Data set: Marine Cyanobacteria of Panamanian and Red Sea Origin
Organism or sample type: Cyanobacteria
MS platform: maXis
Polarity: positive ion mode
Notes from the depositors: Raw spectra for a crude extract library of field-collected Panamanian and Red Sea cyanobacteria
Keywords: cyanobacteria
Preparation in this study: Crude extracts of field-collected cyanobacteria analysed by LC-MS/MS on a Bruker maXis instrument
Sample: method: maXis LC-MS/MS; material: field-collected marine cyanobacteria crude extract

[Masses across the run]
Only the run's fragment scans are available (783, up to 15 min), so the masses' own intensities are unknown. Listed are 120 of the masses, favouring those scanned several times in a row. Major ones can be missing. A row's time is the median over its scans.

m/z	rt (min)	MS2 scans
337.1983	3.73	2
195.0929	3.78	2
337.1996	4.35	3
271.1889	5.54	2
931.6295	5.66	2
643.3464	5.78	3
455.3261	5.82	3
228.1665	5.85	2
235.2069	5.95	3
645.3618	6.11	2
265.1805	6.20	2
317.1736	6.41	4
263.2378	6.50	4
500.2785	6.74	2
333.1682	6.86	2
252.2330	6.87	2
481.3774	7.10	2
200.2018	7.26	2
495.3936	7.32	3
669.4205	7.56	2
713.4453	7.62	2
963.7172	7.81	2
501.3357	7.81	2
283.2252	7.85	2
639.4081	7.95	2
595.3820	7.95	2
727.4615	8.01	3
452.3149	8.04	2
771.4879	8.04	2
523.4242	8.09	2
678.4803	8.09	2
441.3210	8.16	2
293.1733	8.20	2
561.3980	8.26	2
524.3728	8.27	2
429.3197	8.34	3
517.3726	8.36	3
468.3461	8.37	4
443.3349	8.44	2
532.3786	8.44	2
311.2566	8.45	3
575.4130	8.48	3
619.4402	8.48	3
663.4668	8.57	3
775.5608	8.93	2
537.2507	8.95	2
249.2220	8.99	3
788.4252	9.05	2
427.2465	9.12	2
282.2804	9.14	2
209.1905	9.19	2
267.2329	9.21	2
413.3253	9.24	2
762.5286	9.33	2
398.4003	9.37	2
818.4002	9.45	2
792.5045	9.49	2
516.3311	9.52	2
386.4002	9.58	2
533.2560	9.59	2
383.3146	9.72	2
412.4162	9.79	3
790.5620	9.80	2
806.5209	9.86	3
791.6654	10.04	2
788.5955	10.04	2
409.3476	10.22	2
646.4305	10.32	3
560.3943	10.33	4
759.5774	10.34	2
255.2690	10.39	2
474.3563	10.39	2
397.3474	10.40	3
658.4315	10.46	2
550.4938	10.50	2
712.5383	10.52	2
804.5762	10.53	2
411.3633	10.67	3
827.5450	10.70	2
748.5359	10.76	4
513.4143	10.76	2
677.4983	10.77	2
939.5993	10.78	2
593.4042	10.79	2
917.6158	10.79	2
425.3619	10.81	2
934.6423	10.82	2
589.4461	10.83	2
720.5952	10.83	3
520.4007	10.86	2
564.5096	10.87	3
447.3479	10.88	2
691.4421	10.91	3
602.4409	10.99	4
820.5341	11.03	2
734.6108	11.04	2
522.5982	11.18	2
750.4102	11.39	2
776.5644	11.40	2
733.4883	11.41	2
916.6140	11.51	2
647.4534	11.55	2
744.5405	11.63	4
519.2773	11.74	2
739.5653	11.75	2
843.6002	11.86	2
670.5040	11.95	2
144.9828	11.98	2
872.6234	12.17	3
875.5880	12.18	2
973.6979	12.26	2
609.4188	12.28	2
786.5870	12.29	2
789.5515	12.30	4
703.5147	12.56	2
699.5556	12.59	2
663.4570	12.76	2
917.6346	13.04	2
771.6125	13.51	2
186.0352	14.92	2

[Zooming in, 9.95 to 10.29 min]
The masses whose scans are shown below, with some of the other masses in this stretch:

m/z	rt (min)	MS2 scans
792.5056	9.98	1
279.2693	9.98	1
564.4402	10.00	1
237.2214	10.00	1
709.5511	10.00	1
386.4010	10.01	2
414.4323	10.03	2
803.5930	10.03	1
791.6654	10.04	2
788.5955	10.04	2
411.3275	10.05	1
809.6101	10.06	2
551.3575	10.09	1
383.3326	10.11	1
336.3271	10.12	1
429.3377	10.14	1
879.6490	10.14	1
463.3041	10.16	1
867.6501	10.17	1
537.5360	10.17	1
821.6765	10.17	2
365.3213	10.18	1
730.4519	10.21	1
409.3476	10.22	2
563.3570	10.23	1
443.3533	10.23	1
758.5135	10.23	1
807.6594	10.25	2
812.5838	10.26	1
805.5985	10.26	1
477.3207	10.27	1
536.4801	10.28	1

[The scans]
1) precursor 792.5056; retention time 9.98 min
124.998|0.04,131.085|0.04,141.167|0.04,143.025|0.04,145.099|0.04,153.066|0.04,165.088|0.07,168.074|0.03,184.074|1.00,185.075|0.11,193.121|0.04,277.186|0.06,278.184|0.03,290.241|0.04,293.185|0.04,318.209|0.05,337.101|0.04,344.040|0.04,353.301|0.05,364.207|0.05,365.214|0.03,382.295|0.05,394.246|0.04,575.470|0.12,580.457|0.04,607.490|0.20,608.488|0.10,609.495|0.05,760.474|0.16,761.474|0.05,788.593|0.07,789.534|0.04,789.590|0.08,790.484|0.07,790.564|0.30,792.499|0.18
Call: Tentatively the lipid PS 34:2;O2 (C40H74NO12P, [M+H]+). (p = 0.58).
Annotated peaks:
  193.121 C12H17O2+
  318.209 C19H28NO3+
  382.295 C22H40NO4+
  575.470 C36H63O5+
  608.488 C36H66NO6+
  760.474 C39H71NO11P+
  792.499 C40H75NO12P+ (precursor)

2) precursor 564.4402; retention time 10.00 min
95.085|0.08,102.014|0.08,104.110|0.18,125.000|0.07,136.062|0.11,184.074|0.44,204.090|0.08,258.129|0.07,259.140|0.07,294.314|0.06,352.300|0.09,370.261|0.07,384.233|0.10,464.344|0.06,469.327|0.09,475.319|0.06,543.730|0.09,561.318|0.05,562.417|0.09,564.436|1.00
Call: Tentatively the lipid LPC O-22:1 (C30H62NO6P, [M+H]+).

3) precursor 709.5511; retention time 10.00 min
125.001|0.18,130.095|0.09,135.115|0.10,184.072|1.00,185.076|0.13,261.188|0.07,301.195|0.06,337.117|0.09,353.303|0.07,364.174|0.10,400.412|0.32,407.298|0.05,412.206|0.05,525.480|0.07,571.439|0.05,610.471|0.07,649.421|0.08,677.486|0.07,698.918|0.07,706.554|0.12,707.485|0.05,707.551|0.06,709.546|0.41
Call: Tentatively the lipid PC 29:0 (C37H74NO8P, [M+NH4]+). (p = 0.63).
Annotated peaks:
  125.001 C2H6O4P+
  135.115 C10H15+
  261.188 C17H25O2+
  353.303 C22H41O3+
  400.412 C25H54NO2+
  412.206 C17H35NO8P+
  709.546 C37H78N2O8P+ (precursor)

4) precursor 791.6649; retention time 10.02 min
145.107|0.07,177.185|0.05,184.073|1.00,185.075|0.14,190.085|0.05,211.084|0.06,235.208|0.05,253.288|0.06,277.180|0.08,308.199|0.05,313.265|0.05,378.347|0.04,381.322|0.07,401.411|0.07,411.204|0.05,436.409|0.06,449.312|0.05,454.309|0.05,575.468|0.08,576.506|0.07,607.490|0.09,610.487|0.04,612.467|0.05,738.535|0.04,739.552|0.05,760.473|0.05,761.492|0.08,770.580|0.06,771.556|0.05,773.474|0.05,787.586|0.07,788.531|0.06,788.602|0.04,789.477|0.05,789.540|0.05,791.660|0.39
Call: Tentatively the lipid PC O-36:1 (C44H88NO7P, [M+NH4]+). (p = 0.58).
Annotated peaks:
  190.085 C11H12NO2+
  235.208 C16H27O+
  253.288 C18H37+
  381.322 C19H46N2O3P+
  449.312 C22H46N2O5P+
  610.487 C32H69NO7P+
  791.660 C44H92N2O7P+ (precursor)

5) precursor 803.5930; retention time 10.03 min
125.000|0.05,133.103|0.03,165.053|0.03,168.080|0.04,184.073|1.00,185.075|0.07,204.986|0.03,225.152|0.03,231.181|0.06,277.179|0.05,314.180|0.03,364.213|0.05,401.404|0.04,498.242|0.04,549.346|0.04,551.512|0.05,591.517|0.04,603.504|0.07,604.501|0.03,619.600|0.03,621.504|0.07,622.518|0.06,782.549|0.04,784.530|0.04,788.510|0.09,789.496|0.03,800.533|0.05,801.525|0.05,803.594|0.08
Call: Tentative composition C43H84N2O9P+.
Annotated peaks:
  125.000 C2H6O4P+
  364.213 C20H30NO5+
  803.594 C43H84N2O9P+ (precursor)

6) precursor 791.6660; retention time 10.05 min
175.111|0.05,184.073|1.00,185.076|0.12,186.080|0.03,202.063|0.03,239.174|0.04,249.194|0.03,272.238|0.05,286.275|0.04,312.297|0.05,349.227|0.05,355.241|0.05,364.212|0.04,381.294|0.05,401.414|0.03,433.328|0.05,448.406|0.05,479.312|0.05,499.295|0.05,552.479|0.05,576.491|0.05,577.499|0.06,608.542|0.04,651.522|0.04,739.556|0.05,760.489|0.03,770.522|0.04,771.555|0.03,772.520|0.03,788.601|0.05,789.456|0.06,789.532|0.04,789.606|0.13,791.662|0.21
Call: Tentatively the lipid PC O-36:1 (C44H88NO7P, [M+NH4]+). (p = 0.58).
Annotated peaks:
  175.111 C12H15O+
  272.238 C19H30N+
  479.312 C24H48O7P+
  552.479 C30H67NO5P+
  791.662 C44H92N2O7P+ (precursor)

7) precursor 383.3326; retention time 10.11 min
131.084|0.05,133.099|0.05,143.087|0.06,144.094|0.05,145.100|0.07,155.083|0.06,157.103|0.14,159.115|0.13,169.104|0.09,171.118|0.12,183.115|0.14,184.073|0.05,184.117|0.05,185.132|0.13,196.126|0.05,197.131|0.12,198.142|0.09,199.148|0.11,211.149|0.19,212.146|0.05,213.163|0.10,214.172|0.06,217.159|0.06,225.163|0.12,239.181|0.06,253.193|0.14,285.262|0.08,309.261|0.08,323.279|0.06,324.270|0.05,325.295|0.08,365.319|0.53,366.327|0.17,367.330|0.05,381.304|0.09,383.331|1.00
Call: Composition C27H43O+; not identified further. (p = 1.00). Class: Steroids and steroid derivatives.
Chance of each structure:
  CC(C)CCCC(C)C1CC=C2C3=C(CCC21C)C1(C)CCC(O)CC1=CC3 as [M+H]+ 8%
  CC(C)CCCC(C)C1CCC2C3C(O)C=C4CC(O)CCC4(C)C3CC(O)C12C as [M+H-2H2O]+ 6%
  other 86%
Annotated peaks:
  131.084 C10H11+
  143.087 C11H11+
  145.100 C11H13+
  157.103 C12H13+
  159.115 C12H15+
  171.118 C13H15+
  185.132 C14H17+
  197.131 C15H17+
  199.148 C15H19+
  211.149 C16H19+
  213.163 C16H21+
  217.159 C15H21O+
  225.163 C17H21+
  239.181 C18H23+
  253.193 C19H25+
  309.261 C23H33+
  365.319 C27H41+
  383.331 C27H43O+ (precursor)

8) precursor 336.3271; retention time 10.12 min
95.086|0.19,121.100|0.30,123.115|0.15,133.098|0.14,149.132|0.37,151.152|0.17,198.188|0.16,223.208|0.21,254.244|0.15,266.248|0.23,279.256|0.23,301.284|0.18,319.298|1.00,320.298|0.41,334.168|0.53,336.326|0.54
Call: Tentative composition C22H42NO+. (p = 0.73).
Annotated peaks:
  95.086 C7H11+
  121.100 C9H13+
  123.115 C9H15+
  149.132 C11H17+
  223.208 C15H27O+
  266.248 C17H32NO+
  319.298 C22H39O+
  320.298 C21H38NO+
  336.326 C22H42NO+ (precursor)

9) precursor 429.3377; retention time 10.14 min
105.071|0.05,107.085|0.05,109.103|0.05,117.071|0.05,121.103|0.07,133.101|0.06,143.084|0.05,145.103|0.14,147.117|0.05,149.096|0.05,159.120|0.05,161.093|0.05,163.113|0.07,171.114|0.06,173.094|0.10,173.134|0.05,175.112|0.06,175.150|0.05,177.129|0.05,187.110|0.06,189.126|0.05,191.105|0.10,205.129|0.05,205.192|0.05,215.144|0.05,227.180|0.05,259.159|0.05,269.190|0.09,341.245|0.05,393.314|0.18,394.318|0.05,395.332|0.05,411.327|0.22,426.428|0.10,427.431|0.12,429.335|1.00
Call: Composition C28H45O3+; not identified further. (p = 0.99).
Annotated peaks:
  105.071 C8H9+
  107.085 C8H11+
  117.071 C9H9+
  121.103 C9H13+
  133.101 C10H13+
  143.084 C11H11+
  147.117 C11H15+
  149.096 C10H13O+
  163.113 C11H15O+
  173.134 C13H17+
  175.112 C12H15O+
  177.129 C12H17O+
  187.110 C13H15O+
  189.126 C13H17O+
  191.105 C12H15O2+
  215.144 C15H19O+
  227.180 C17H23+
  269.190 C19H25O+
  341.245 C23H33O2+
  393.314 C28H41O+
  411.327 C28H43O2+
  429.335 C28H45O3+ (precursor)

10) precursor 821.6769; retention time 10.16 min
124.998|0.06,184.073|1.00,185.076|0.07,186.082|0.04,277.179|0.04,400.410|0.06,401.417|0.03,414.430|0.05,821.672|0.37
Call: Tentative composition C45H94N2O8P+. (p = 0.62).
Annotated peaks:
  124.998 C4HN2O3+
  414.430 C26H56NO2+
  821.672 C45H94N2O8P+ (precursor)

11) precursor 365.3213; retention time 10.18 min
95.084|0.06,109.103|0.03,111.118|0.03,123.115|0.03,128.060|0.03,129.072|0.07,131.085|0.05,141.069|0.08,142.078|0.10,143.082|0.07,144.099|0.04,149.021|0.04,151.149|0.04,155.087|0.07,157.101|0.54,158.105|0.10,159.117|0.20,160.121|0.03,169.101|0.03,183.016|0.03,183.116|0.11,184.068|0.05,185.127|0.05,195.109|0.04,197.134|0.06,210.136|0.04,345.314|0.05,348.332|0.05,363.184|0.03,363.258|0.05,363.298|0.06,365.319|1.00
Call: Tentative composition C27H41+. (p = 0.82).
Annotated peaks:
  95.084 C7H11+
  111.118 C8H15+
  131.085 C10H11+
  141.069 C11H9+
  151.149 C11H19+
  155.087 C12H11+
  157.101 C12H13+
  159.117 C12H15+
  169.101 C13H13+
  183.116 C14H15+
  197.134 C15H17+
  365.319 C27H41+ (precursor)

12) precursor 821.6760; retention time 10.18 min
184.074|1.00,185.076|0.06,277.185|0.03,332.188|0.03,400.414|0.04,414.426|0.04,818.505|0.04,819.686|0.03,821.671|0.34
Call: Tentative composition C45H94N2O8P+. (p = 0.62).
Annotated peaks:
  400.414 C25H54NO2+
  821.671 C45H94N2O8P+ (precursor)

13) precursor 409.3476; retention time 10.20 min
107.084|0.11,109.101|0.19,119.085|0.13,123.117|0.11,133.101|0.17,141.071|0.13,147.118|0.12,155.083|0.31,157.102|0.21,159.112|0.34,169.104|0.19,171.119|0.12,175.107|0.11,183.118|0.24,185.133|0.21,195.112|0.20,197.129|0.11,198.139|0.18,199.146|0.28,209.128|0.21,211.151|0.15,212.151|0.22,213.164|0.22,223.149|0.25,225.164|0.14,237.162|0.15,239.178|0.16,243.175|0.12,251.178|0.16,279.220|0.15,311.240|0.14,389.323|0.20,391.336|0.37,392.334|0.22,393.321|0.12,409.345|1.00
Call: Tentative composition C29H45O+. (p = 0.64).
Annotated peaks:
  107.084 C8H11+
  109.101 C8H13+
  119.085 C9H11+
  123.117 C9H15+
  133.101 C10H13+
  141.071 C11H9+
  147.118 C11H15+
  157.102 C12H13+
  183.118 C14H15+
  185.133 C14H17+
  213.164 C16H21+
  223.149 C17H19+
  225.164 C17H21+
  237.162 C18H21+
  239.178 C18H23+
  243.175 C17H23O+
  251.178 C19H23+
  311.240 C22H31O+
  391.336 C29H43+
  409.345 C29H45O+ (precursor)

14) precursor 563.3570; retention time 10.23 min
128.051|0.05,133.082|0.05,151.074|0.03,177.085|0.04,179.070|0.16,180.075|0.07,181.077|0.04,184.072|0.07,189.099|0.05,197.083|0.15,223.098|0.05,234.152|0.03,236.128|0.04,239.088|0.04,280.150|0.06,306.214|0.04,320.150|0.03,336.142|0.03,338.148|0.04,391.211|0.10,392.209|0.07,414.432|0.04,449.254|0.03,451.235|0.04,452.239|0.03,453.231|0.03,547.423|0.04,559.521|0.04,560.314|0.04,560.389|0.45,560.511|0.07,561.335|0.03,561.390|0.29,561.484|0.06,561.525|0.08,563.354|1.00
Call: Tentative composition C30H52NaO8+. A better scan would help confirm this.

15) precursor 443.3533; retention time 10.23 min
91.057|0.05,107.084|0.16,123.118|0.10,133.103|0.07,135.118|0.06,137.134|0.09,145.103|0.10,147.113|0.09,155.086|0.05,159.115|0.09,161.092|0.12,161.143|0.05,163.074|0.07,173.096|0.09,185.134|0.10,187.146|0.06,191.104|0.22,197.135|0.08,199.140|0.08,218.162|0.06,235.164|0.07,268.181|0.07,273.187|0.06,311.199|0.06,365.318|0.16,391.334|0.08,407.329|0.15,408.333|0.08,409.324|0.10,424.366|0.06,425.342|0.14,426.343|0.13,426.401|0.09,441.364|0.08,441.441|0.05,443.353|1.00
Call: Tentative composition C29H47O3+.

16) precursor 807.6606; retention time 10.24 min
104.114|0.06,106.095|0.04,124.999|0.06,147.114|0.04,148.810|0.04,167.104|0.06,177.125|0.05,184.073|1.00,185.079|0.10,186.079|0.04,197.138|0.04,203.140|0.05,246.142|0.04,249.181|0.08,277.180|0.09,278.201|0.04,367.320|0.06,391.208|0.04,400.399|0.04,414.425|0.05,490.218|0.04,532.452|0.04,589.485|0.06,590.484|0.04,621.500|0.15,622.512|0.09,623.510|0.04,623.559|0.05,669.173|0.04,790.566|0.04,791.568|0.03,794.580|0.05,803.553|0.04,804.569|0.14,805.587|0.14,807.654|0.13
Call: Tentative composition C44H92N2O8P+. (p = 0.58).
Annotated peaks:
  167.104 C5H15N2O4+
  177.125 C7H17N2O3+
  203.140 C9H19N2O3+
  249.181 C11H25N2O4+
  623.559 C39H75O5+
  807.654 C44H92N2O8P+ (precursor)

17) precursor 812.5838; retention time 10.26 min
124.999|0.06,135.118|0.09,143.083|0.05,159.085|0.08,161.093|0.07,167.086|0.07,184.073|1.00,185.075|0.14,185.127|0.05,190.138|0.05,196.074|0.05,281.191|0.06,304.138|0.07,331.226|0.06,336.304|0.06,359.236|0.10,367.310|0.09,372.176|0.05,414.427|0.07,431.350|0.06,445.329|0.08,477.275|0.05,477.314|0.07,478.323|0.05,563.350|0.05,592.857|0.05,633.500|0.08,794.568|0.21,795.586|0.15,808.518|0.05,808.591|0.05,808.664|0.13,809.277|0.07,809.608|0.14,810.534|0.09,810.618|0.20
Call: C45H83NO9P+; most likely C45H82NO9P as [M+H]+. No structure assigned. (p = 0.75). Class: Glycerophospholipids.
Annotated peaks:
  124.999 C2H6O4P+
  135.118 C10H15+
  167.086 C13H11+
  331.226 C21H31O3+
  431.350 C28H47O3+
  445.329 C28H45O4+
  477.314 C28H46O4P+
  794.568 C45H81NO8P+

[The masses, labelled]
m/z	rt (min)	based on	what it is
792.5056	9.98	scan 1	tentatively PS 34:2;O2, C40H74NO12P [M+H]+
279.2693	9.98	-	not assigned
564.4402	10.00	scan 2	tentatively LPC O-22:1, C30H62NO6P [M+H]+
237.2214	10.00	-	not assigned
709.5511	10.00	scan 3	tentatively PC 29:0, C37H74NO8P [M+NH4]+
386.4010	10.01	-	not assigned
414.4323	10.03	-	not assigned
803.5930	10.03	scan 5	tentatively C43H84N2O9P+
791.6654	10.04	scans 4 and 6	tentatively PC O-36:1, C44H88NO7P [M+NH4]+
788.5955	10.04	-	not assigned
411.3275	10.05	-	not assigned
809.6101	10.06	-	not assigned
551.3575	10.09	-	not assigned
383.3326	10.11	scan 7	C27H43O+
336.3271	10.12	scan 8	tentatively C22H42NO+
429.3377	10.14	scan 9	C28H45O3+
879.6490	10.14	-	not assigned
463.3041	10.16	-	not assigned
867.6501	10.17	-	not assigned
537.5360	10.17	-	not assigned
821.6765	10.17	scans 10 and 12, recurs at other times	tentatively C45H94N2O8P+ (perhaps background, or a peak's tail)
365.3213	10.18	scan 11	tentatively C27H41+
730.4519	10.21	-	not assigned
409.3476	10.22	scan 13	tentatively C29H45O+
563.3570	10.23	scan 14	tentatively C30H52NaO8+
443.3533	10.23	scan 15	tentatively C29H47O3+
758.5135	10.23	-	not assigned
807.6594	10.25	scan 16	tentatively C44H92N2O8P+
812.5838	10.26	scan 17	probably C45H82NO9P [M+H]+
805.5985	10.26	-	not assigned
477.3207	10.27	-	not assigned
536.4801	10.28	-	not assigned